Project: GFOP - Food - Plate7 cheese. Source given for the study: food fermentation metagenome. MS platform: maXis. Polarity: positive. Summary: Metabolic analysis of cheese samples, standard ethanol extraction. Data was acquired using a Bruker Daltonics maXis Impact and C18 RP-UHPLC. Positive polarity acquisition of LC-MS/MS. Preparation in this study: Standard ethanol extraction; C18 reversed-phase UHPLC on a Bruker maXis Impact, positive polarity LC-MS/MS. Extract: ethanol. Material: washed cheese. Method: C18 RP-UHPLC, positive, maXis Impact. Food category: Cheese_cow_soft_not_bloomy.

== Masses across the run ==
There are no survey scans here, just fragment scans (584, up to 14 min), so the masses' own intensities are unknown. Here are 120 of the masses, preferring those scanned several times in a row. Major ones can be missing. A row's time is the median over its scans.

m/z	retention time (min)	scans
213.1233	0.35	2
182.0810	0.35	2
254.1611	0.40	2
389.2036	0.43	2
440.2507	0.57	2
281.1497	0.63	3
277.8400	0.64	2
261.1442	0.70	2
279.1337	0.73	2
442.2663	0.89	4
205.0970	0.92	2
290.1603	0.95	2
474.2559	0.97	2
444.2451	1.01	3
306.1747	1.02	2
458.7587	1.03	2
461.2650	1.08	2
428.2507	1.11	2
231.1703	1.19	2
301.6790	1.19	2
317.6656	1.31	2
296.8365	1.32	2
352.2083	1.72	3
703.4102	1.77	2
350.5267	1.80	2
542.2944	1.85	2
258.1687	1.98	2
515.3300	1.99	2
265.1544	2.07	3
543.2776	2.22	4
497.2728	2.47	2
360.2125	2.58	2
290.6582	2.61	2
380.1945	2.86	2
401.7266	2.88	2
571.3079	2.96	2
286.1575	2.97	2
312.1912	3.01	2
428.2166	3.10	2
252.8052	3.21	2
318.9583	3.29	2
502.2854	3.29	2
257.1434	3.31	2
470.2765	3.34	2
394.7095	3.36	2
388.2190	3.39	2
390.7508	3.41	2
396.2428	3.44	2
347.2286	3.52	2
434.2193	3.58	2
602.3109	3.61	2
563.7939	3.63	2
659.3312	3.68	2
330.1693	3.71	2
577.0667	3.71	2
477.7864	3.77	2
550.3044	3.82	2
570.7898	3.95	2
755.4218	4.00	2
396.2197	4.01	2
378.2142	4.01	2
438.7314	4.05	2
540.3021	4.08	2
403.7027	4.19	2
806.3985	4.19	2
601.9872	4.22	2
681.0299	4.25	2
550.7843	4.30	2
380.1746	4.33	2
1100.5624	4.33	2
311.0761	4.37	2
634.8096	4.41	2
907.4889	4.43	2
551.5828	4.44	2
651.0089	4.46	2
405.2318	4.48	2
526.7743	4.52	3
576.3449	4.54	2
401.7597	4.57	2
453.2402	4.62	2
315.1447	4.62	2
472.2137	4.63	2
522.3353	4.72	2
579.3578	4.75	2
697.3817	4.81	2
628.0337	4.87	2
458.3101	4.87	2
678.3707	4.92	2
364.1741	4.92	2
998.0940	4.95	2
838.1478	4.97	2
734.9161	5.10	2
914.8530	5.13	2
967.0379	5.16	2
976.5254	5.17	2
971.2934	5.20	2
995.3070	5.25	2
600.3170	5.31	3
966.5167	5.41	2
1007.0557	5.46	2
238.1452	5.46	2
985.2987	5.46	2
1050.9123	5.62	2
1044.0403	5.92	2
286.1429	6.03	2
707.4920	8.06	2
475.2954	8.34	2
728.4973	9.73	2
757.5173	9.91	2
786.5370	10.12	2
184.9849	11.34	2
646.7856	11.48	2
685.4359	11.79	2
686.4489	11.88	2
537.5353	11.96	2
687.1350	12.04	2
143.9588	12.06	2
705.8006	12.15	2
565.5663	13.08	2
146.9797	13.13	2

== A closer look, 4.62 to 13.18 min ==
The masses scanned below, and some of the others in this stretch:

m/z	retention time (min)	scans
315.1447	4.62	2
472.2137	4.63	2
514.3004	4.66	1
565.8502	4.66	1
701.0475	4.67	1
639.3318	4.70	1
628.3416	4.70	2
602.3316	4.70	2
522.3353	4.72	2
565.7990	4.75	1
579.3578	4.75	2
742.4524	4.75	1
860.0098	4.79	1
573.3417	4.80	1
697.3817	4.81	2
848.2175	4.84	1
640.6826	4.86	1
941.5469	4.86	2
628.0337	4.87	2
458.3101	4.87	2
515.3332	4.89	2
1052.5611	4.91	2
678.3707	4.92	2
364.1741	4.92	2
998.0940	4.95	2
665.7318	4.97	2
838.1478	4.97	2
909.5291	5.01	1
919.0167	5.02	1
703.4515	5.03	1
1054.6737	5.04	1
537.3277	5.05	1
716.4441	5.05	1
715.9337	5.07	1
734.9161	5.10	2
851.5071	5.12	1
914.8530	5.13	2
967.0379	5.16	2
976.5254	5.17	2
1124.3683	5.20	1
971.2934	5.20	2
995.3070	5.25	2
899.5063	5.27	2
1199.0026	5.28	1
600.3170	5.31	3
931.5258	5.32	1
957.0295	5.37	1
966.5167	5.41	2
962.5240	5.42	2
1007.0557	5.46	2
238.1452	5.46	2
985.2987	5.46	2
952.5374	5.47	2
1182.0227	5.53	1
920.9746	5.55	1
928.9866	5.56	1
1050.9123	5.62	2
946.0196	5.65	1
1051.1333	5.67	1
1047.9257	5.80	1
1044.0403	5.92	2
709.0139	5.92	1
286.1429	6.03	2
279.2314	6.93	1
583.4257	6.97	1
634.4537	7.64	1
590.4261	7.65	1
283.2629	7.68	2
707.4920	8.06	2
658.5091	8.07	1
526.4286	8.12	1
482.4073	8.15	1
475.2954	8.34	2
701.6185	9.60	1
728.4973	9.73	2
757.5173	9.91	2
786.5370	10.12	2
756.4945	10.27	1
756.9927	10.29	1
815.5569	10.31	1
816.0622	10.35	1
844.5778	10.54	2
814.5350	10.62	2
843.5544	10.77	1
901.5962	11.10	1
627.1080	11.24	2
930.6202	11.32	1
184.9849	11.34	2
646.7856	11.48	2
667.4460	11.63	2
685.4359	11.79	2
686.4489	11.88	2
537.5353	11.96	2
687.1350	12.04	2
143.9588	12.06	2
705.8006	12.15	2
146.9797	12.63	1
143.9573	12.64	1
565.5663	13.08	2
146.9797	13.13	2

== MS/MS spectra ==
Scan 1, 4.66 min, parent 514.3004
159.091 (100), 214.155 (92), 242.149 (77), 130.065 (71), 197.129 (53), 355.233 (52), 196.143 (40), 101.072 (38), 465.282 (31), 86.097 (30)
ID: Fragments with one fitting formula: 159.091 C10H11N2+, 130.065 C9H8N+, 86.097 C5H12N+.

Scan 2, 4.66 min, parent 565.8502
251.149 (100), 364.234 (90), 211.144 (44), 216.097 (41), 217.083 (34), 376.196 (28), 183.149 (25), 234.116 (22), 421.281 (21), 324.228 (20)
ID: No annotation.

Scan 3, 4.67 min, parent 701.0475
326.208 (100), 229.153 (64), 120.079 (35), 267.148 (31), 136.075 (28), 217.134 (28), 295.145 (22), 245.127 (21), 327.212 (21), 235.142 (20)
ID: Unknown.

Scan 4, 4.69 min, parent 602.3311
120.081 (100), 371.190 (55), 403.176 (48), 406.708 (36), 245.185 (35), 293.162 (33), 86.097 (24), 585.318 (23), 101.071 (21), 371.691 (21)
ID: Fragments with one fitting formula: 101.071 C4H9N2O+, 86.097 C5H12N+.

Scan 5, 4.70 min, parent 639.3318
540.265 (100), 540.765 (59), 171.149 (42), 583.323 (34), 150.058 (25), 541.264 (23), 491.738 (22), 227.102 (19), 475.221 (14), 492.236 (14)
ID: No annotation.

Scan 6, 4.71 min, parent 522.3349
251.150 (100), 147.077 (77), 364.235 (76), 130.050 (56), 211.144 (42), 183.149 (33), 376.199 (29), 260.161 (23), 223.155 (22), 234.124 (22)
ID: Fragments with one fitting formula: 130.050 C5H8NO3+.

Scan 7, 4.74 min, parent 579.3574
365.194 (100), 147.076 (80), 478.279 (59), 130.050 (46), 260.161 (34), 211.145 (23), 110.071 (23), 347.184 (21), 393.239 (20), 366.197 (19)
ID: Fragments with one fitting formula: 130.050 C5H8NO3+.

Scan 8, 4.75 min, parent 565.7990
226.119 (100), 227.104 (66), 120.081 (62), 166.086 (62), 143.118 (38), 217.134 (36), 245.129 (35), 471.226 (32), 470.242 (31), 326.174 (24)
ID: Fragments with one fitting formula: 143.118 C7H15N2O+.

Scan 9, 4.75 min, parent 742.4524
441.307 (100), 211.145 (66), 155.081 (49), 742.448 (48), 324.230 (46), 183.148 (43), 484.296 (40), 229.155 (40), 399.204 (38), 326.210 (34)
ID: Tentatively CCC(C)C(NC(=O)C(NC(=O)C1CCCN1C(=O)C(Cc1ccccc1)NC(=O)C1CCCN1C(=O)CN)C(C)CC)C(=O)NC(C(=O)O)C(C)C or a related isomer (C38H59N7O8, [M+H]+). Class: Polypeptides.
Chance of each structure for C38H59N7O8 [M+H]+:
- CCC(C)C(NC(=O)C(NC(=O)C1CCCN1C(=O)C(Cc1ccccc1)NC(=O)C1CCCN1C(=O)CN)C(C)CC)C(=O)NC(C(=O)O)C(C)C 42%
- CCC(C)C(NC(=O)C1CCCN1C(=O)C(Cc1ccccc1)NC(=O)C1CCCN1C(=O)CN)C(=O)NC(CC(C)C)C(=O)NC(C(=O)O)C(C)C 12%
- other 46%
Fragment ions:
- m/z 742.448 C38H60N7O8+ (precursor)
- m/z 484.296 C33H40O3+•
- m/z 441.307 C22H41N4O5+
- m/z 229.155 C11H21N2O3+
- m/z 211.145 C11H19N2O2+
- m/z 183.148 C10H19N2O+
- m/z 155.081 C7H11N2O2+

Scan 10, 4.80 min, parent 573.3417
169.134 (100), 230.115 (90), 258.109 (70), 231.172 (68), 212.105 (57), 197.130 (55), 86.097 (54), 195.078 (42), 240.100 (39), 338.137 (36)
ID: Fragments with one fitting formula: 169.134 C9H17N2O+, 86.097 C5H12N+.

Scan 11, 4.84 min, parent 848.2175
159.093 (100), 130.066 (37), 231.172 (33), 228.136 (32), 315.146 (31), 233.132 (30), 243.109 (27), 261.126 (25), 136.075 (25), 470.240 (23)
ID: No confident match or formula.

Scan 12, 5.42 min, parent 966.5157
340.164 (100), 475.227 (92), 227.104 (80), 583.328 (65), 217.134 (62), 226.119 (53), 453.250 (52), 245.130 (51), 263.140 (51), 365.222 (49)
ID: Not annotated.

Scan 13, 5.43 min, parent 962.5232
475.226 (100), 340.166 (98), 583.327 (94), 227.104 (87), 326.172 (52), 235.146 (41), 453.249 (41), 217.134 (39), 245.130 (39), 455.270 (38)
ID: No confident match or formula.

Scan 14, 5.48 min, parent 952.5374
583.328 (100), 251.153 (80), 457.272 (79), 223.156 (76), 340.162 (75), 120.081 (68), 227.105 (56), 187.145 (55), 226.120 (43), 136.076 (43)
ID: Fragments with one fitting formula: 136.076 C8H10NO+.

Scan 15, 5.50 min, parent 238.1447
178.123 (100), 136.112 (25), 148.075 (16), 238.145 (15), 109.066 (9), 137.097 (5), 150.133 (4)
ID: Ion C13H20NO3+, likely [M+H]+ of C13H19NO3; structure open.
Fragment ions:
- m/z 238.145 C13H20NO3+ (precursor)
- m/z 178.123 C11H16NO+ loss of C2H4O2
- m/z 148.075 C9H10NO+ loss of C4H10O2
- m/z 137.097 C9H13O+
- m/z 136.112 C9H14N+

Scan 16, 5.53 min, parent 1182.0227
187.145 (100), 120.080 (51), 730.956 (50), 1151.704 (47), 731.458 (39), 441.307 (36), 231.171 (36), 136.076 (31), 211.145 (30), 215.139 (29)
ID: Not annotated.

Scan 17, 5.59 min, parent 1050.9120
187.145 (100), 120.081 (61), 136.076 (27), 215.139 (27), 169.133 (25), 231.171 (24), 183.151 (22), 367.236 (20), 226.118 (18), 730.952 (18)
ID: Fragments with one fitting formula: 136.076 C8H10NO+.

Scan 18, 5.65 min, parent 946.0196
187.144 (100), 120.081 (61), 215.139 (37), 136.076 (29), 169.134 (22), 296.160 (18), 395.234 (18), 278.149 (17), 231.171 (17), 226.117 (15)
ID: Fragments with one fitting formula: 169.134 C9H17N2O+, 136.076 C8H10NO+.

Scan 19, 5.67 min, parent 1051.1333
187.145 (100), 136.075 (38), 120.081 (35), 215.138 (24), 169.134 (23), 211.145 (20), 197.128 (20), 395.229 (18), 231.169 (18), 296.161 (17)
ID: Fragments with one fitting formula: 169.134 C9H17N2O+.

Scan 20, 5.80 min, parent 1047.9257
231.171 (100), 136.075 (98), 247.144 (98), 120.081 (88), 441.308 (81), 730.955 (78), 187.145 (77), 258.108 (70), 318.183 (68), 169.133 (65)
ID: Not annotated.

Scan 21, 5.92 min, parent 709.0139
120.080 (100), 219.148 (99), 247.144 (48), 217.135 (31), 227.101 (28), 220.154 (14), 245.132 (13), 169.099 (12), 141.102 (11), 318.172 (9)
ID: Unassigned.

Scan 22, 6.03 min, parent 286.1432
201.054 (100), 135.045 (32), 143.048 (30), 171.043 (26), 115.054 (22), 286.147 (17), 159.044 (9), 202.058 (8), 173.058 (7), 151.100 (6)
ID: Level 2: Piperine | C17H19NO3 | [M+H]+ | C(=CC=Cc1ccc2c(c1)OCO2)C(=O)N1CCCCC1. Class: Alkaloids and derivatives.
Fragment ions:
- m/z 286.147 C17H20NO3+ (precursor)
- m/z 201.054 C12H9O3+ (*C(=O)C=CC=Cc1ccc2c(c1)OCO2)
- m/z 159.044 C10H7O2+
- m/z 135.045 C8H7O2+
- m/z 115.054 C9H7+

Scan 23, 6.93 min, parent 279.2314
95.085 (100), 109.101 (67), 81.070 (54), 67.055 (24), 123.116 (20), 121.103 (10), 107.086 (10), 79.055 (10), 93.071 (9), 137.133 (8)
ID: Probably FA 18:3, C18H30O2, as [M+H]+.
Fragment ions:
- m/z 137.133 C10H17+
- m/z 123.116 C9H15+
- m/z 109.101 C8H13+
- m/z 107.086 C8H11+
- m/z 95.085 C7H11+
- m/z 93.071 C7H9+
- m/z 81.070 C6H9+
- m/z 79.055 C6H7+

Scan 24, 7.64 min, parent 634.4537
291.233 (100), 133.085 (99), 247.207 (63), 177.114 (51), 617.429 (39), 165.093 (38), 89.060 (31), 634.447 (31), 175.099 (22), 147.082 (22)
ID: Ion formula C33H64NO10+; adduct and structure open. Class: Phenol ethers.
Fragment ions:
- m/z 634.447 C33H64NO10+ (precursor)
- m/z 291.233 C19H31O2+
- m/z 247.207 C17H27O+
- m/z 177.114 C11H15NO+•
- m/z 175.099 C11H13NO+•
- m/z 133.085 C6H13O3+
- m/z 89.060 C4H9O2+

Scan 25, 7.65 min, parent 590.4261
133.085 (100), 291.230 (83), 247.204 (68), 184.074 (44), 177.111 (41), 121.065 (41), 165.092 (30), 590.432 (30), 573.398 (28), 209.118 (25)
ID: Losses from the precursor: NH3 to 573.398. Fragments with one fitting formula: 165.092 C10H13O2+, 121.065 C8H9O+.

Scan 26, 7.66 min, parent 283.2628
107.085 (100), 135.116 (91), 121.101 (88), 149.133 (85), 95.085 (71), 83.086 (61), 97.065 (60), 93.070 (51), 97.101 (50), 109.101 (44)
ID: Ion formula C18H35O2+; adduct and structure open. Class: Fatty Acyls.
Fragment ions:
- m/z 149.133 C11H17+
- m/z 135.116 C10H15+
- m/z 121.101 C9H13+
- m/z 109.101 C8H13+
- m/z 107.085 C8H11+
- m/z 97.101 C7H13+
- m/z 97.065 C6H9O+
- m/z 95.085 C7H11+
- m/z 93.070 C7H9+
- m/z 83.086 C6H11+

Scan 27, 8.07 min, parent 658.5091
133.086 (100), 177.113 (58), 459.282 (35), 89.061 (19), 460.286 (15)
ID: Tentative composition C33H72NO11+.
Chance of each structure for C33H68O11 [M+NH4]+:
- C13-Alcohol-10-ethoxylate, CCCCCCCCCCCCCOCCOCCOCCOCCOCCOCCOCCOCCOCCOCCO 19%
- CCCCCCCCCCCC(C)OCCOCCOCCOCCOCCOCCOCCOCCOCCOCCO 6%
- other 75%
Fragment ions:
- m/z 459.282 C20H43O11+
- m/z 177.113 C8H17O4+
- m/z 133.086 C6H13O3+

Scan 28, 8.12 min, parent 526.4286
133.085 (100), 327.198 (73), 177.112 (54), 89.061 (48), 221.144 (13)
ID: C34H55NO3, [M+H]+, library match (level 2). SMILES CC(CCC(=O)NC12CC3CC(CC(C3)C1)C2)C1CCC2C3C(O)CC4CC(O)CCC4(C)C3CCC12C Ambiguous: CC(CCC(=O)NC12CC3CC(CC(C3)C1)C2)C1CCC2C3CCC4CC(O)CCC4(C)C3CC(O)C12C fits too.

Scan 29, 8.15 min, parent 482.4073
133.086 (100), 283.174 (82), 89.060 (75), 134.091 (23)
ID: Ion C25H56NO7+, likely [M+NH4]+ of C25H52O7; structure open. A better scan would help confirm this.
Chance of each structure for C25H52O7 [M+NH4]+:
- CCCCCCCCCCCCCOCCOCCOCCOCCOCCOCCO 36%
- other 64%
Fragment ions:
- m/z 283.174 C12H27O7+

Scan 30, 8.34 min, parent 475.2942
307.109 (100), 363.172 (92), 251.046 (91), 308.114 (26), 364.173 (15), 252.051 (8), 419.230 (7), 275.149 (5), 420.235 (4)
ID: Ion C28H44O4P+, likely [M+H]+ of C28H43O4P; structure open. Class: Organic phosphoric acids and derivatives.
Fragment ions:
- m/z 363.172 C20H28O4P+
- m/z 307.109 C16H20O4P+
- m/z 251.046 C12H12O4P+

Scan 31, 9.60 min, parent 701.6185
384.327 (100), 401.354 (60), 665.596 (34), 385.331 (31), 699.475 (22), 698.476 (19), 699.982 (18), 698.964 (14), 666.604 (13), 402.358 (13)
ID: Tentative composition C44H81N2O4+. Class: Fatty Acyls.
Chance of each structure for C44H80N2O4 [M+H]+:
- CCCCCCC(O)CCCCCCCCCCC(=O)NCc1cccc(CNC(=O)CCCCCCCCCCC(O)CCCCCC)c1 28%
- CCCCCCC(O)CCCCCCCCCCC(=O)NCc1ccc(CNC(=O)CCCCCCCCCCC(O)CCCCCC)cc1 17%
- CCCCCCCC(O)CCCCCCCCCC(=O)NCc1cccc(CNC(=O)CCCCCCCCCC(O)CCCCCCC)c1 3%
- other 52%
Fragment ions:
- m/z 666.604 C44H78N2O2+•
- m/z 665.596 C44H77N2O2+ loss of 2 H2O
- m/z 401.354 C26H45N2O+
- m/z 384.327 C26H42NO+

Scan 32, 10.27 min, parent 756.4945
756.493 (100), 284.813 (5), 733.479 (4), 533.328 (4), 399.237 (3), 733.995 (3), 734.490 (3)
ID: Tentative composition C44H71NO7P+. A better scan would help confirm this.

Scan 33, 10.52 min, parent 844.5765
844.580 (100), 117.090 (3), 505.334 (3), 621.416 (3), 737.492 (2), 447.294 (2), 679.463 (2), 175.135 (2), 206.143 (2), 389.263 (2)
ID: Tentative composition C47H84NNaO8P+. A better scan would help confirm this.

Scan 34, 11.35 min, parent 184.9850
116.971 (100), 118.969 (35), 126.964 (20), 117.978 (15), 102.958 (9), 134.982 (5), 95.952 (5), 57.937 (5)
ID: Reads as inorganic or metal-containing ion.

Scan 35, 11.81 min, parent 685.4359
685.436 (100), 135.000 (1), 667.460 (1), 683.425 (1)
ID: Ion formula C42H63NaO4P+; adduct and structure open. Another ion of the same compound would help confirm this.

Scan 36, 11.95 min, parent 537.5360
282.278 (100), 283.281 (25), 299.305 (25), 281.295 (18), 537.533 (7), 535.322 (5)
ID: Tentatively N-[2-(hexadecanoylamino)ethyl]hexadecanamide, CCCCCCCCCCCCCCCC(=O)NCCNC(=O)CCCCCCCCCCCCCCC or a related isomer (C34H68N2O2, [M+H]+). Class: Fatty Acyls.
Fragment ions:
- m/z 537.533 C34H69N2O2+ (precursor)
- m/z 299.305 C18H39N2O+
- m/z 282.278 C18H36NO+
- m/z 281.295 C18H37N2+

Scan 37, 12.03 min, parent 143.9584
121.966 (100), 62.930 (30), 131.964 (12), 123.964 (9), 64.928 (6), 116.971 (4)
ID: Reads as inorganic or metal-containing ion.

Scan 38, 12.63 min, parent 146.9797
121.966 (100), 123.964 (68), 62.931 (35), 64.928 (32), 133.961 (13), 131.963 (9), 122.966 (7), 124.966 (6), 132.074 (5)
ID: Reads as inorganic or metal-containing ion.

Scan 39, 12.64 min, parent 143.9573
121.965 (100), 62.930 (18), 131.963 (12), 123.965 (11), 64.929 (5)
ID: Reads as inorganic or metal-containing ion.

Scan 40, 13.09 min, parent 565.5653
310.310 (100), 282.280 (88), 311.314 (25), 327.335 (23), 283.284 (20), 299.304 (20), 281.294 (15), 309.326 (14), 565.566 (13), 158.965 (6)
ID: Tentatively N-[2-(hexadecanoylamino)ethyl]octadecanamide, CCCCCCCCCCCCCCCCCC(=O)NCCNC(=O)CCCCCCCCCCCCCCC or a related isomer (C36H72N2O2, [M+H]+). Class: Fatty Acyls.
Fragment ions:
- m/z 565.566 C36H73N2O2+ (precursor)
- m/z 327.335 C20H43N2O+
- m/z 310.310 C20H40NO+
- m/z 309.326 C20H41N2+
- m/z 299.304 C18H39N2O+
- m/z 282.280 C18H36NO+
- m/z 281.294 C18H37N2+

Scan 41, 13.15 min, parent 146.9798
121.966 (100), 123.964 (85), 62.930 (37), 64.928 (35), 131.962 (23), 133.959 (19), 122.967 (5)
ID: Reads as inorganic or metal-containing ion.

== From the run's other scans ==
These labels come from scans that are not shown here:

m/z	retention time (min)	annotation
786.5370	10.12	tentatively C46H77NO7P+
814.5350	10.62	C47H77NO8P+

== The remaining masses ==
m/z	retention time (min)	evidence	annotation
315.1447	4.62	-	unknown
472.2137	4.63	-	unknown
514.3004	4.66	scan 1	unknown
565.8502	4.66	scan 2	unknown
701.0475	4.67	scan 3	unknown
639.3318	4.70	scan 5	unknown
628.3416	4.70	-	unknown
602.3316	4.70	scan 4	unknown
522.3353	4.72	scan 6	unknown
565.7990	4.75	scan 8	unknown
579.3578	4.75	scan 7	unknown
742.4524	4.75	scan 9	tentatively CCC(C)C(NC(=O)C(NC(=O)C1CCCN1C(=O)C(Cc1ccccc1)NC(=O)C1CCCN1C(=O)CN)C(C)CC)C(=O)NC(C(=O)O)C(C)C or an isomer, C38H59N7O8 [M+H]+
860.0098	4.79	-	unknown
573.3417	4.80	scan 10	unknown
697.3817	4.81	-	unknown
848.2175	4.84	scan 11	unknown
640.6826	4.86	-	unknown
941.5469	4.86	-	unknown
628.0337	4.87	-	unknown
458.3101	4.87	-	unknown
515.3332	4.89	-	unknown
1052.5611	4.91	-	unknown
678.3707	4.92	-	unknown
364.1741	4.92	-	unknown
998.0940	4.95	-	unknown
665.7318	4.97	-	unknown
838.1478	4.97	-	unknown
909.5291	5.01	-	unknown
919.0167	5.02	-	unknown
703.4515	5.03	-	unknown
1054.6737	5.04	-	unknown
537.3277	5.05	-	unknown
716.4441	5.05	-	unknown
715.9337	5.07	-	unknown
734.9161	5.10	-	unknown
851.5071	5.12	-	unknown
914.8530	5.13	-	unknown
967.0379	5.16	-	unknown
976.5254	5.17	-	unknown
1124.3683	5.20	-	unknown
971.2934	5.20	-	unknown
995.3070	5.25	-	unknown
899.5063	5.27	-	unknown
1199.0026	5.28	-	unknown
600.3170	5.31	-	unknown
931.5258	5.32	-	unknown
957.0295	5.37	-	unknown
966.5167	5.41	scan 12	unknown
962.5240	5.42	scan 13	unknown
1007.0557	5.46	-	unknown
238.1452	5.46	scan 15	probably C13H19NO3 [M+H]+
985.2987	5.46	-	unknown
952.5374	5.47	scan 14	unknown
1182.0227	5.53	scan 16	unknown
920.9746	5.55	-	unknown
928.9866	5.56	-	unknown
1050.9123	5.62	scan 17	unknown
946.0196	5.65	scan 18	unknown
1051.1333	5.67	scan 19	unknown
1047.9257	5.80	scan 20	unknown
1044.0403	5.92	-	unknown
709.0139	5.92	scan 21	unknown
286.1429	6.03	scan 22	putatively Piperine, C17H19NO3 [M+H]+
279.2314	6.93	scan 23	likely FA 18:3, C18H30O2 [M+H]+
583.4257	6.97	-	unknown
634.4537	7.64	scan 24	C33H64NO10+
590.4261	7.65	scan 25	unknown
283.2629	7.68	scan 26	C18H35O2+
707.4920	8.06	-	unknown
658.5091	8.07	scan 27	tentatively C33H72NO11+
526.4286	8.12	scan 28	putatively CC(CCC(=O)NC12CC3CC(CC(C3)C1)C2)C1CCC2C3C(O)CC4CC(O)CCC4(C)C3CCC12C or an isomer, C34H55NO3 [M+H]+
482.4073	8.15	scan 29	probably C25H52O7 [M+NH4]+
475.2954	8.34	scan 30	probably C28H43O4P [M+H]+
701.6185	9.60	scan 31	tentatively C44H81N2O4+
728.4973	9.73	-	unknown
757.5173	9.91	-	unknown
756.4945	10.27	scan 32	tentatively C44H71NO7P+
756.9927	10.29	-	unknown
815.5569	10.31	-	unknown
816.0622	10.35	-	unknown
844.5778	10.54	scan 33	tentatively C47H84NNaO8P+
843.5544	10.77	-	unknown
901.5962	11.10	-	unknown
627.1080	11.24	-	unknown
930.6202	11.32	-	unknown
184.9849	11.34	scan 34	probably an inorganic or metal-containing ion
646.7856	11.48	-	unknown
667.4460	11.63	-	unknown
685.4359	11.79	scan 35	probably C42H63NaO4P+
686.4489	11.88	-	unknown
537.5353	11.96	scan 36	tentatively N-[2-(hexadecanoylamino)ethyl]hexadecanamide or an isomer, C34H68N2O2 [M+H]+, usually a lab contaminant
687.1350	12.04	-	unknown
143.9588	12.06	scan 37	probably an inorganic or metal-containing ion
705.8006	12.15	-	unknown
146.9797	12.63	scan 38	probably an inorganic or metal-containing ion
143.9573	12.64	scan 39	probably an inorganic or metal-containing ion
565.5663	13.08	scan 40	tentatively N-[2-(hexadecanoylamino)ethyl]octadecanamide or an isomer, C36H72N2O2 [M+H]+, usually a lab contaminant
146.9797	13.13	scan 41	probably an inorganic or metal-containing ion